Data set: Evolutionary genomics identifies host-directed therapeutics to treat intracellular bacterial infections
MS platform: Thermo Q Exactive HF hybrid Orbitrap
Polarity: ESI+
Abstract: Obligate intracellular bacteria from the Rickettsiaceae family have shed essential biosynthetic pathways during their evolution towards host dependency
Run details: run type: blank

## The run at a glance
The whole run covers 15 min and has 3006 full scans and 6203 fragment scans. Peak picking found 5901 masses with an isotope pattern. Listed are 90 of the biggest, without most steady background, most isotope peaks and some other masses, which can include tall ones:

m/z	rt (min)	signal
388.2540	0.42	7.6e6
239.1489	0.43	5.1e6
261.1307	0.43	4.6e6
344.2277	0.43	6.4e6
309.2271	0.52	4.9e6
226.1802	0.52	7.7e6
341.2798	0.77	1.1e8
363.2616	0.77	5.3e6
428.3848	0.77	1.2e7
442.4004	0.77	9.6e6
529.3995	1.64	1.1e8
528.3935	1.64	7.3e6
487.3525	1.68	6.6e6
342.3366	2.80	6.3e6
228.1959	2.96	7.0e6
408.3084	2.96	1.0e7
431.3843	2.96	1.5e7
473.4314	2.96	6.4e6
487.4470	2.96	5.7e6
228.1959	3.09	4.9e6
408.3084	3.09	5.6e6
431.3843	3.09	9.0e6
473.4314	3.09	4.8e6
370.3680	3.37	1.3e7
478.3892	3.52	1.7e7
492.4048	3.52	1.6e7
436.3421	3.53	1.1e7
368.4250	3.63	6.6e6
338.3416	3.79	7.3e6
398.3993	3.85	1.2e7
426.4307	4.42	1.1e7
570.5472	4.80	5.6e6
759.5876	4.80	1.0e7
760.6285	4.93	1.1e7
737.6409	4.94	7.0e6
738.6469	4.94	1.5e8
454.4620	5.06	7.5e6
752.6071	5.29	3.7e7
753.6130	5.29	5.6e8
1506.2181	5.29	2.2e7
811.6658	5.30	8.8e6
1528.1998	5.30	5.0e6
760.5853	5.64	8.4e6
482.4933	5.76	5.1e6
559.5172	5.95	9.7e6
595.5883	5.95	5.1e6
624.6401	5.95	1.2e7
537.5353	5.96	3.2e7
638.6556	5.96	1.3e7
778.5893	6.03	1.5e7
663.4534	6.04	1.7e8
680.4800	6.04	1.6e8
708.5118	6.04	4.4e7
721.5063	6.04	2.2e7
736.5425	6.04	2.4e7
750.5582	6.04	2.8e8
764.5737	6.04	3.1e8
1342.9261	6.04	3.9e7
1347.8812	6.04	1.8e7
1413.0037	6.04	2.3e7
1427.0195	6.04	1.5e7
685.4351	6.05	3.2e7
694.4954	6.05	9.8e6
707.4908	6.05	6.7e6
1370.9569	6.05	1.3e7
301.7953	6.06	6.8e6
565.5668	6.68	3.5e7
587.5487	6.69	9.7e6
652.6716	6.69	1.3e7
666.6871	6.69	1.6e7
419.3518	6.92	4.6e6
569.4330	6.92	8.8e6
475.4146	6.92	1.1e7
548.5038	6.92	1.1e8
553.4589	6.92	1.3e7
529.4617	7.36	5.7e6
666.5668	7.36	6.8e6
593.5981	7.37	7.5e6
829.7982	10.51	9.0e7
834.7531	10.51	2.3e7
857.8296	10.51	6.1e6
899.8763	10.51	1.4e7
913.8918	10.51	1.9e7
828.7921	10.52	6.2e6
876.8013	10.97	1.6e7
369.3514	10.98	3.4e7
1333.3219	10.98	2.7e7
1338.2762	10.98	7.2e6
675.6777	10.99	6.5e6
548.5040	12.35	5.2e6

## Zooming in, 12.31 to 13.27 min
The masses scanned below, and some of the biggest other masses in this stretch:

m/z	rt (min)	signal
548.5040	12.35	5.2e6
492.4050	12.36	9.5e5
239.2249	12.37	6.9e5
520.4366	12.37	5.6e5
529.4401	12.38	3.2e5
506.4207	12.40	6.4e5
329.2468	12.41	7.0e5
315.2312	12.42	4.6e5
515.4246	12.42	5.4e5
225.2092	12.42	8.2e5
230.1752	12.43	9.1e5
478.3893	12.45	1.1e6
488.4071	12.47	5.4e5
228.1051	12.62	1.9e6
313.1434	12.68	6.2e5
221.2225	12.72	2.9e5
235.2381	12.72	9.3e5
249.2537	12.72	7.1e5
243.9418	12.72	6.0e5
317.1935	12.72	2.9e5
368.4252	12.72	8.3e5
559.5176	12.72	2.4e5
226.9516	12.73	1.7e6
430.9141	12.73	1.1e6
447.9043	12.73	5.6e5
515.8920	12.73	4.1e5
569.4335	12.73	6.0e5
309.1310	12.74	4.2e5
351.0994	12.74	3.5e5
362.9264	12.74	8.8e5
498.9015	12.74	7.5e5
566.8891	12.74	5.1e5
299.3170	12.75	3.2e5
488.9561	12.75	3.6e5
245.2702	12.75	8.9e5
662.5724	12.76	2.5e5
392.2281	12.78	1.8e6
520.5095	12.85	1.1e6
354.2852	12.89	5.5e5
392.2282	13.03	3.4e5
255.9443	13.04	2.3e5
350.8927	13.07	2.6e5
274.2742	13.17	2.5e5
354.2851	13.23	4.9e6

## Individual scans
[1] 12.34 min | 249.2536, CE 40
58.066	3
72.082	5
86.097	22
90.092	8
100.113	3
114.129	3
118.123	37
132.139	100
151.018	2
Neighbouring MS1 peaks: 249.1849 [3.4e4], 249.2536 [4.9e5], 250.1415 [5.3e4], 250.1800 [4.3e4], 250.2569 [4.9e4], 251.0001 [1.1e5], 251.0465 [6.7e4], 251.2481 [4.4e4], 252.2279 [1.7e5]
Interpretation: Low-mass fragments fit 118.123 C6H16NO+, 90.092 C4H12NO+. No confident formula. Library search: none.

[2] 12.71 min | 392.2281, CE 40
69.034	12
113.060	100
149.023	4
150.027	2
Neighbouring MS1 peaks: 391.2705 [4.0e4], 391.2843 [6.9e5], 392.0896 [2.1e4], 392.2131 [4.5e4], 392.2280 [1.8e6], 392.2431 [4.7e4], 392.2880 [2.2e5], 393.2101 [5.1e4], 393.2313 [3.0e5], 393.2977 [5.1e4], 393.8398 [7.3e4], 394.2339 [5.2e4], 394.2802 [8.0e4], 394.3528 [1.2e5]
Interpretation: Ion C18H34NO8+, likely [M+NH4]+ of C18H30O8; structure open. (p = 0.98).
Assigned peaks: m/z 149.023 C8H5O3+; m/z 113.060 C6H9O2+; m/z 69.034 C4H5O+
Candidates for C18H30O8 [M+NH4]+, with the chance of each: 0.53 C=C(C)C(=O)OCCOCCOCCOCCOCCOC(=O)C(=C)C; 0.47 something else

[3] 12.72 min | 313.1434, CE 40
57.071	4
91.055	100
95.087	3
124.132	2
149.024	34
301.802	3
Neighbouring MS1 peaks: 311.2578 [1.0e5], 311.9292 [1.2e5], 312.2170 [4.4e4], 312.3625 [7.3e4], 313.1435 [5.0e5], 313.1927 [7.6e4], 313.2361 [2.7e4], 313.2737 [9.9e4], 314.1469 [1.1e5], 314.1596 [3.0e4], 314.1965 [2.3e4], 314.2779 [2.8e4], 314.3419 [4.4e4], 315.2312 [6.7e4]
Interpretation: [M+H]+ of C19H20O4: Benzyl butyl phthalate, CCCCOC(=O)c1ccccc1C(=O)OCc1ccccc1, or an isomer much like it. (p = 0.96). Class: Benzene and substituted derivatives.
Assigned peaks: m/z 149.024 C8H5O3+; m/z 91.055 C7H7+
Candidates for C19H20O4 [M+H]+, with the chance of each: 0.47 Benzyl butyl phthalate, CCCCOC(=O)c1ccccc1C(=O)OCc1ccccc1; 0.53 something else

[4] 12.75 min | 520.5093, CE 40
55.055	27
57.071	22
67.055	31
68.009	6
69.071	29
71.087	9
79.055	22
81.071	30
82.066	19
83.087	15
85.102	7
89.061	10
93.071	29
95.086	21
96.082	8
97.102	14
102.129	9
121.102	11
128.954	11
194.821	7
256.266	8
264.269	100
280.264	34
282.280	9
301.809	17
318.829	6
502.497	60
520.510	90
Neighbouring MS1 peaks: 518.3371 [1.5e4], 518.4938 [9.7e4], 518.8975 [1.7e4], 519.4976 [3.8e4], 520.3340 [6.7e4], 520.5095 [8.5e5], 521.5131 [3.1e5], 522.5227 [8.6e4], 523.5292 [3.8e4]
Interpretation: Cer 18:1;O2/16:0, C34H67NO3, [M+H-H2O]+; ceramide by its class-specific fragments.
Assigned peaks: m/z 520.510 C34H66NO2+ (precursor); m/z 282.280 C18H36NO+; m/z 280.264 C18H34NO+; m/z 256.266 C16H34NO+; m/z 121.102 C9H13+; m/z 102.129 C6H16N+; m/z 97.102 C7H13+; m/z 96.082 C6H10N+; m/z 95.086 C7H11+; m/z 93.071 C7H9+; m/z 85.102 C6H13+; m/z 83.087 C6H11+; m/z 82.066 C5H8N+; m/z 81.071 C6H9+; m/z 79.055 C6H7+; m/z 71.087 C5H11+; m/z 69.071 C5H9+; m/z 67.055 C5H7+; m/z 57.071 C4H9+; m/z 55.055 C4H7+

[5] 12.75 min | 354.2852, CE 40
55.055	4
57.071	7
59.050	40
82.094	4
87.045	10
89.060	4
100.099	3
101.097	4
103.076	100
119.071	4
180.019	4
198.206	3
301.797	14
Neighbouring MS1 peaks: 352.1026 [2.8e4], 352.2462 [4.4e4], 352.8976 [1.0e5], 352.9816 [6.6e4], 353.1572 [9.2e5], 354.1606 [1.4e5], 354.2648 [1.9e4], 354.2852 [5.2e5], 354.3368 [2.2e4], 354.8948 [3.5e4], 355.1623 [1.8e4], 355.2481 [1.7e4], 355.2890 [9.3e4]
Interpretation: Ion C17H40NO6+, likely [M+NH4]+ of C17H36O6; structure open. (p = 0.93). Class: Organooxygen compounds.
Assigned peaks: m/z 103.076 C5H11O2+; m/z 101.097 C6H13O+; m/z 89.060 C4H9O2+; m/z 87.045 C4H7O2+; m/z 59.050 C3H7O+; m/z 57.071 C4H9+; m/z 55.055 C4H7+
Candidates for C17H36O6 [M+NH4]+, with the chance of each: 0.24 CCCCOCCOCCOCOCCOCCOCCCC; 0.76 something else

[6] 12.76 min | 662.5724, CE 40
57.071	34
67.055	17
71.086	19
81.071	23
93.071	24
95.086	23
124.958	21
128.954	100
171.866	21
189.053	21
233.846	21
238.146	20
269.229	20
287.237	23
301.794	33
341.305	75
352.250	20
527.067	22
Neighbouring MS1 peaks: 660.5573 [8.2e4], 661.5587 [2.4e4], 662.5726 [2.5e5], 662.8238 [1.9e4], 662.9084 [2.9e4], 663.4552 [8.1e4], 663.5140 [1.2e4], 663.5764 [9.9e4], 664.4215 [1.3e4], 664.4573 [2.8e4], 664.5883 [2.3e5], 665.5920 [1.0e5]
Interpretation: The ion is C41H76NO5+. This scan alone may not settle the call.

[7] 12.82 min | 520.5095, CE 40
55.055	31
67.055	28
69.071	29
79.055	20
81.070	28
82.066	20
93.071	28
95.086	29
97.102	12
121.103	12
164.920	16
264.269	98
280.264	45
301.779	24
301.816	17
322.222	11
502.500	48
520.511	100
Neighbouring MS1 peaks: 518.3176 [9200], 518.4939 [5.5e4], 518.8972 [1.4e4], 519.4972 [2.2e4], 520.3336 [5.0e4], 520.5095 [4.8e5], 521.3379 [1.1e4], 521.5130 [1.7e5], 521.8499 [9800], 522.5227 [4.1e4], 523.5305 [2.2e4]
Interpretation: Fragments are those of a ceramide. Mass fits Cer 18:1;O2/16:0, C34H67NO3, as [M+H-H2O]+.
Assigned peaks: m/z 520.511 C34H66NO2+ (precursor); m/z 502.500 C34H64NO+ loss of H2O; m/z 121.103 C9H13+; m/z 97.102 C7H13+; m/z 95.086 C7H11+; m/z 93.071 C7H9+; m/z 82.066 C5H8N+; m/z 81.070 C6H9+; m/z 79.055 C6H7+; m/z 69.071 C5H9+; m/z 67.055 C5H7+; m/z 55.055 C4H7+

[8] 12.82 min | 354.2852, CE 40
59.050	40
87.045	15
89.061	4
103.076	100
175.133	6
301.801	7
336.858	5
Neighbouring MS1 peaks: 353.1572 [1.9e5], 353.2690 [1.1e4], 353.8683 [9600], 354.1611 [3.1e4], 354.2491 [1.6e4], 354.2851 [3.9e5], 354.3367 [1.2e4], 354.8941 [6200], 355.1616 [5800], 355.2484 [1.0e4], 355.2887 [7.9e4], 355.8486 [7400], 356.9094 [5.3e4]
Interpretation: Ion C17H40NO6+, likely [M+NH4]+ of C17H36O6; structure open. (p = 0.94). Class: Organooxygen compounds.
Assigned peaks: m/z 175.133 C9H19O3+; m/z 103.076 C5H11O2+; m/z 89.061 C4H9O2+; m/z 87.045 C4H7O2+; m/z 59.050 C3H7O+
Candidates for C17H36O6 [M+NH4]+, with the chance of each: 0.24 CCCCOCCOCCOCOCCOCCOCCCC; 0.76 something else

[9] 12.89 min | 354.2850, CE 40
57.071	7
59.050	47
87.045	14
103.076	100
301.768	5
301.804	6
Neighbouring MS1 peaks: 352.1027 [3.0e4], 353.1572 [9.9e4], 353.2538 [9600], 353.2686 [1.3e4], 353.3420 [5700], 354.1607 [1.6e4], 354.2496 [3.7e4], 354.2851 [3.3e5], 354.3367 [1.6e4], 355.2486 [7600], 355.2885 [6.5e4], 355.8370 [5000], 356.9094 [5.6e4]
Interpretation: Ion C17H40NO6+, likely [M+NH4]+ of C17H36O6; structure open. (p = 0.94). Class: Organooxygen compounds.
Assigned peaks: m/z 103.076 C5H11O2+; m/z 87.045 C4H7O2+; m/z 59.050 C3H7O+; m/z 57.071 C4H9+
Candidates for C17H36O6 [M+NH4]+, with the chance of each: 0.24 CCCCOCCOCCOCOCCOCCOCCCC; 0.76 something else

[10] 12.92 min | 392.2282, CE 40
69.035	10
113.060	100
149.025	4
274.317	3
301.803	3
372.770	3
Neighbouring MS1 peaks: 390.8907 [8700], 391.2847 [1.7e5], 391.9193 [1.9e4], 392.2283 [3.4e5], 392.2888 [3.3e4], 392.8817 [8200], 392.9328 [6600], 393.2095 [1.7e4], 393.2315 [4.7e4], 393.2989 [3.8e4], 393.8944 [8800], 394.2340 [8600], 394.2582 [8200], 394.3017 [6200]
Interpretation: Ion C18H34NO8+, likely [M+NH4]+ of C18H30O8; structure open. (p = 0.98).
Assigned peaks: m/z 113.060 C6H9O2+; m/z 69.035 C4H5O+
Candidates for C18H30O8 [M+NH4]+, with the chance of each: 0.53 C=C(C)C(=O)OCCOCCOCCOCCOCCOC(=O)C(=C)C; 0.47 something else

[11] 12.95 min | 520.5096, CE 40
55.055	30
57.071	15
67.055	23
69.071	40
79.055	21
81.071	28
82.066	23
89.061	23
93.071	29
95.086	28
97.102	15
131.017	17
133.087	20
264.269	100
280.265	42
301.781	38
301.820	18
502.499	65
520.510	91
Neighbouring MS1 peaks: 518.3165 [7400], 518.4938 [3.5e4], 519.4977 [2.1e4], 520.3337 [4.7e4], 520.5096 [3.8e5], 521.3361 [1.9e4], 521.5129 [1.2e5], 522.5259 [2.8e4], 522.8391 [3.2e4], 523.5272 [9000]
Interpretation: Level 3: Cer 18:1;O2/16:0 | C34H67NO3 | [M+H-H2O]+.
Assigned peaks: m/z 520.510 C34H66NO2+ (precursor); m/z 280.265 C18H34NO+; m/z 97.102 C7H13+; m/z 95.086 C7H11+; m/z 93.071 C7H9+; m/z 82.066 C5H8N+; m/z 81.071 C6H9+; m/z 79.055 C6H7+; m/z 69.071 C5H9+; m/z 67.055 C5H7+; m/z 57.071 C4H9+; m/z 55.055 C4H7+

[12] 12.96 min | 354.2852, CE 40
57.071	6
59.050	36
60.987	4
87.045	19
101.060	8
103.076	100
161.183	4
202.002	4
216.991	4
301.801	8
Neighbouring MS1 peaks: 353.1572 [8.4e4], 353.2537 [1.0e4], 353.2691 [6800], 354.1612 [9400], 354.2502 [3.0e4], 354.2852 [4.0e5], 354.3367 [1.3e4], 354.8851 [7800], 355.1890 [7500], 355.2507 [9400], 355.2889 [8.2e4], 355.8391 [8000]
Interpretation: Ion C17H40NO6+, likely [M+NH4]+ of C17H36O6; structure open. (p = 0.92). Class: Organooxygen compounds.
Assigned peaks: m/z 103.076 C5H11O2+; m/z 101.060 C5H9O2+; m/z 87.045 C4H7O2+; m/z 59.050 C3H7O+; m/z 57.071 C4H9+
Candidates for C17H36O6 [M+NH4]+, with the chance of each: 0.24 CCCCOCCOCCOCOCCOCCOCCCC; 0.76 something else

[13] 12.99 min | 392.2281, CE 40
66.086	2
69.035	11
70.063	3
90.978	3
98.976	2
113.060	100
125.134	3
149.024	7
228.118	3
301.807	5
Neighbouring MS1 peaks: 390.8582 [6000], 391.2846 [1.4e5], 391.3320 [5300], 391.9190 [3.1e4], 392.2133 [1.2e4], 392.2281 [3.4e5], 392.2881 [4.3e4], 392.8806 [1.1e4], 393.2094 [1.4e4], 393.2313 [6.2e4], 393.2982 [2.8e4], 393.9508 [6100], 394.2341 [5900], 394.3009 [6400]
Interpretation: Ion C18H34NO8+, likely [M+NH4]+ of C18H30O8; structure open. (p = 0.97).
Assigned peaks: m/z 149.024 C8H5O3+; m/z 113.060 C6H9O2+; m/z 69.035 C4H5O+
Candidates for C18H30O8 [M+NH4]+, with the chance of each: 0.53 C=C(C)C(=O)OCCOCCOCCOCCOCCOC(=O)C(=C)C; 0.47 something else

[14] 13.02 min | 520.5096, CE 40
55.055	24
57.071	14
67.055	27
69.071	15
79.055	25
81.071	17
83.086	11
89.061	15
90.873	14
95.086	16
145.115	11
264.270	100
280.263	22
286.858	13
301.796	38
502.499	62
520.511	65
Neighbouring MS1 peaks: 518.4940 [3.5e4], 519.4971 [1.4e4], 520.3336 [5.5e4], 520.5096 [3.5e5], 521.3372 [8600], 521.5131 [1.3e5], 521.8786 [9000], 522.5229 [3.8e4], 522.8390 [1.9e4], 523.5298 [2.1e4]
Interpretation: The fragments point to ceramide: Cer 18:1;O2/16:0, C34H67NO3, [M+H-H2O]+.
Assigned peaks: m/z 520.511 C34H66NO2+ (precursor); m/z 264.270 C18H34N+; m/z 95.086 C7H11+; m/z 83.086 C6H11+; m/z 81.071 C6H9+; m/z 79.055 C6H7+; m/z 69.071 C5H9+; m/z 67.055 C5H7+; m/z 57.071 C4H9+; m/z 55.055 C4H7+

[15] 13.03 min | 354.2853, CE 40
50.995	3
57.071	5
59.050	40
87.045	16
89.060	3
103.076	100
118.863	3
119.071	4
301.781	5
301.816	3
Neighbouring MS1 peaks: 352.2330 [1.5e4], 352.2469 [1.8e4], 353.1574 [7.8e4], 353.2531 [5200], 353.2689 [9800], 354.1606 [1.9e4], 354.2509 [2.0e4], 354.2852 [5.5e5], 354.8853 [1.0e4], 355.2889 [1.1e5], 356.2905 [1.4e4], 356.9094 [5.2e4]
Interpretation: Ion C17H40NO6+, likely [M+NH4]+ of C17H36O6; structure open. (p = 0.94). Class: Organooxygen compounds.
Assigned peaks: m/z 119.071 C5H11O3+; m/z 103.076 C5H11O2+; m/z 87.045 C4H7O2+; m/z 59.050 C3H7O+; m/z 57.071 C4H9+
Candidates for C17H36O6 [M+NH4]+, with the chance of each: 0.24 CCCCOCCOCCOCOCCOCCOCCCC; 0.76 something else

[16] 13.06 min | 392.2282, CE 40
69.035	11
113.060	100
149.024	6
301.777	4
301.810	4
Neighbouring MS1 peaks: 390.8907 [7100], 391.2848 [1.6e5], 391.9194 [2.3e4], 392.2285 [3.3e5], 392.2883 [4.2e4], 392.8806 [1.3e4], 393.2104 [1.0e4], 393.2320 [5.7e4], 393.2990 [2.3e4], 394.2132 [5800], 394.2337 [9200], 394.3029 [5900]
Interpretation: Ion C18H34NO8+, likely [M+NH4]+ of C18H30O8; structure open. (p = 0.98).
Assigned peaks: m/z 149.024 C8H5O3+; m/z 113.060 C6H9O2+; m/z 69.035 C4H5O+
Candidates for C18H30O8 [M+NH4]+, with the chance of each: 0.53 C=C(C)C(=O)OCCOCCOCCOCCOCCOC(=O)C(=C)C; 0.47 something else

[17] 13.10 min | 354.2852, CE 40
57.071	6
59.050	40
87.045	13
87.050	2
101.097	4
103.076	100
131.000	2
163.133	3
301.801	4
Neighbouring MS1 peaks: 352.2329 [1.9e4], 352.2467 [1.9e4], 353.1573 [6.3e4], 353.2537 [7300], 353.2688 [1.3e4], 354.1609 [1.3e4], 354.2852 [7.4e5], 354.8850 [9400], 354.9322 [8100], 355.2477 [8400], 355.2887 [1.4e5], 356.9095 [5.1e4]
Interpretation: Ion C17H40NO6+, likely [M+NH4]+ of C17H36O6; structure open. (p = 0.94). Class: Organooxygen compounds.
Assigned peaks: m/z 103.076 C5H11O2+; m/z 87.045 C4H7O2+; m/z 59.050 C3H7O+; m/z 57.071 C4H9+
Candidates for C17H36O6 [M+NH4]+, with the chance of each: 0.25 CCCCOCCOCCOCOCCOCCOCCCC; 0.75 something else

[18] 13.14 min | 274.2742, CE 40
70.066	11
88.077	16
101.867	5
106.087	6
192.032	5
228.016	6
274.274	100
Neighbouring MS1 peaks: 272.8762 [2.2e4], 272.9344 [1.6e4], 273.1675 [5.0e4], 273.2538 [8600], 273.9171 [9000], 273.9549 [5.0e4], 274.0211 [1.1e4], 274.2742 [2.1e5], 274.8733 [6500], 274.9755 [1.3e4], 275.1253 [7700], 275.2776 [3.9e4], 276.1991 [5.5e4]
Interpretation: The ion is C16H36NO2+. (p = 1.00).
Assigned peaks: m/z 274.274 C16H36NO2+ (precursor); m/z 106.087 C4H12NO2+; m/z 88.077 C4H10NO+; m/z 70.066 C4H8N+

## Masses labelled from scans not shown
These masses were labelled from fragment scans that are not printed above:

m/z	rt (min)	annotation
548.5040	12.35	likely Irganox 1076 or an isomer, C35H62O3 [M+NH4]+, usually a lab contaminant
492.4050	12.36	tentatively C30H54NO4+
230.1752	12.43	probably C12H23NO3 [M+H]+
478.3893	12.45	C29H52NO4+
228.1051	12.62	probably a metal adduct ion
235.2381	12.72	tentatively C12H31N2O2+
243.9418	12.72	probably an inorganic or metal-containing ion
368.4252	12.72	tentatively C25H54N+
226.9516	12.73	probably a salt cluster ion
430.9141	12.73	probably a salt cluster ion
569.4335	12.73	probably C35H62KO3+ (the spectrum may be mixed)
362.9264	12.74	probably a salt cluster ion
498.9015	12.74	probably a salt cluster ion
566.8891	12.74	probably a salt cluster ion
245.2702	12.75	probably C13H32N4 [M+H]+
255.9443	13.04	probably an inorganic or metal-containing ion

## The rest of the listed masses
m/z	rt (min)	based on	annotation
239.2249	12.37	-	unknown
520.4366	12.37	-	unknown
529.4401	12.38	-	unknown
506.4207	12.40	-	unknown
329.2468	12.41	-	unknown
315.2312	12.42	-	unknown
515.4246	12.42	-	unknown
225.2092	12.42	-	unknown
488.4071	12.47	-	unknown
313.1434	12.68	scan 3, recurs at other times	Benzyl butyl phthalate or an isomer, C19H20O4 [M+H]+, usually a lab contaminant (perhaps background, or a peak's tail)
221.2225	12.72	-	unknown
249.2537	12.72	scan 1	unknown
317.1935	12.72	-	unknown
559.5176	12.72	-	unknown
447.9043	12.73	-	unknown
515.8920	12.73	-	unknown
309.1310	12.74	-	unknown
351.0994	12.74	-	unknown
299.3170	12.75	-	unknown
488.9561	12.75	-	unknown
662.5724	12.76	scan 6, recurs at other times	probably C41H76NO5+ (perhaps background, or a peak's tail)
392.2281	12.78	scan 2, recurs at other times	probably C18H30O8 [M+NH4]+ (perhaps background, or a peak's tail)
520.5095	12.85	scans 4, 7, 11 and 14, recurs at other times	Cer 18:1;O2/16:0, C34H67NO3 [M+H-H2O]+ (perhaps background, or a peak's tail)
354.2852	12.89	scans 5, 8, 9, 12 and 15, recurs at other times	probably C17H36O6 [M+NH4]+ (perhaps background, or a peak's tail)
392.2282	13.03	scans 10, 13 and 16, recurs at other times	probably C18H30O8 [M+NH4]+ (perhaps background, or a peak's tail)
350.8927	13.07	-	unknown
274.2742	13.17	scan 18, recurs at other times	C16H36NO2+ (perhaps background, or a peak's tail)
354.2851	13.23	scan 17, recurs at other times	probably C17H36O6 [M+NH4]+ (perhaps background, or a peak's tail)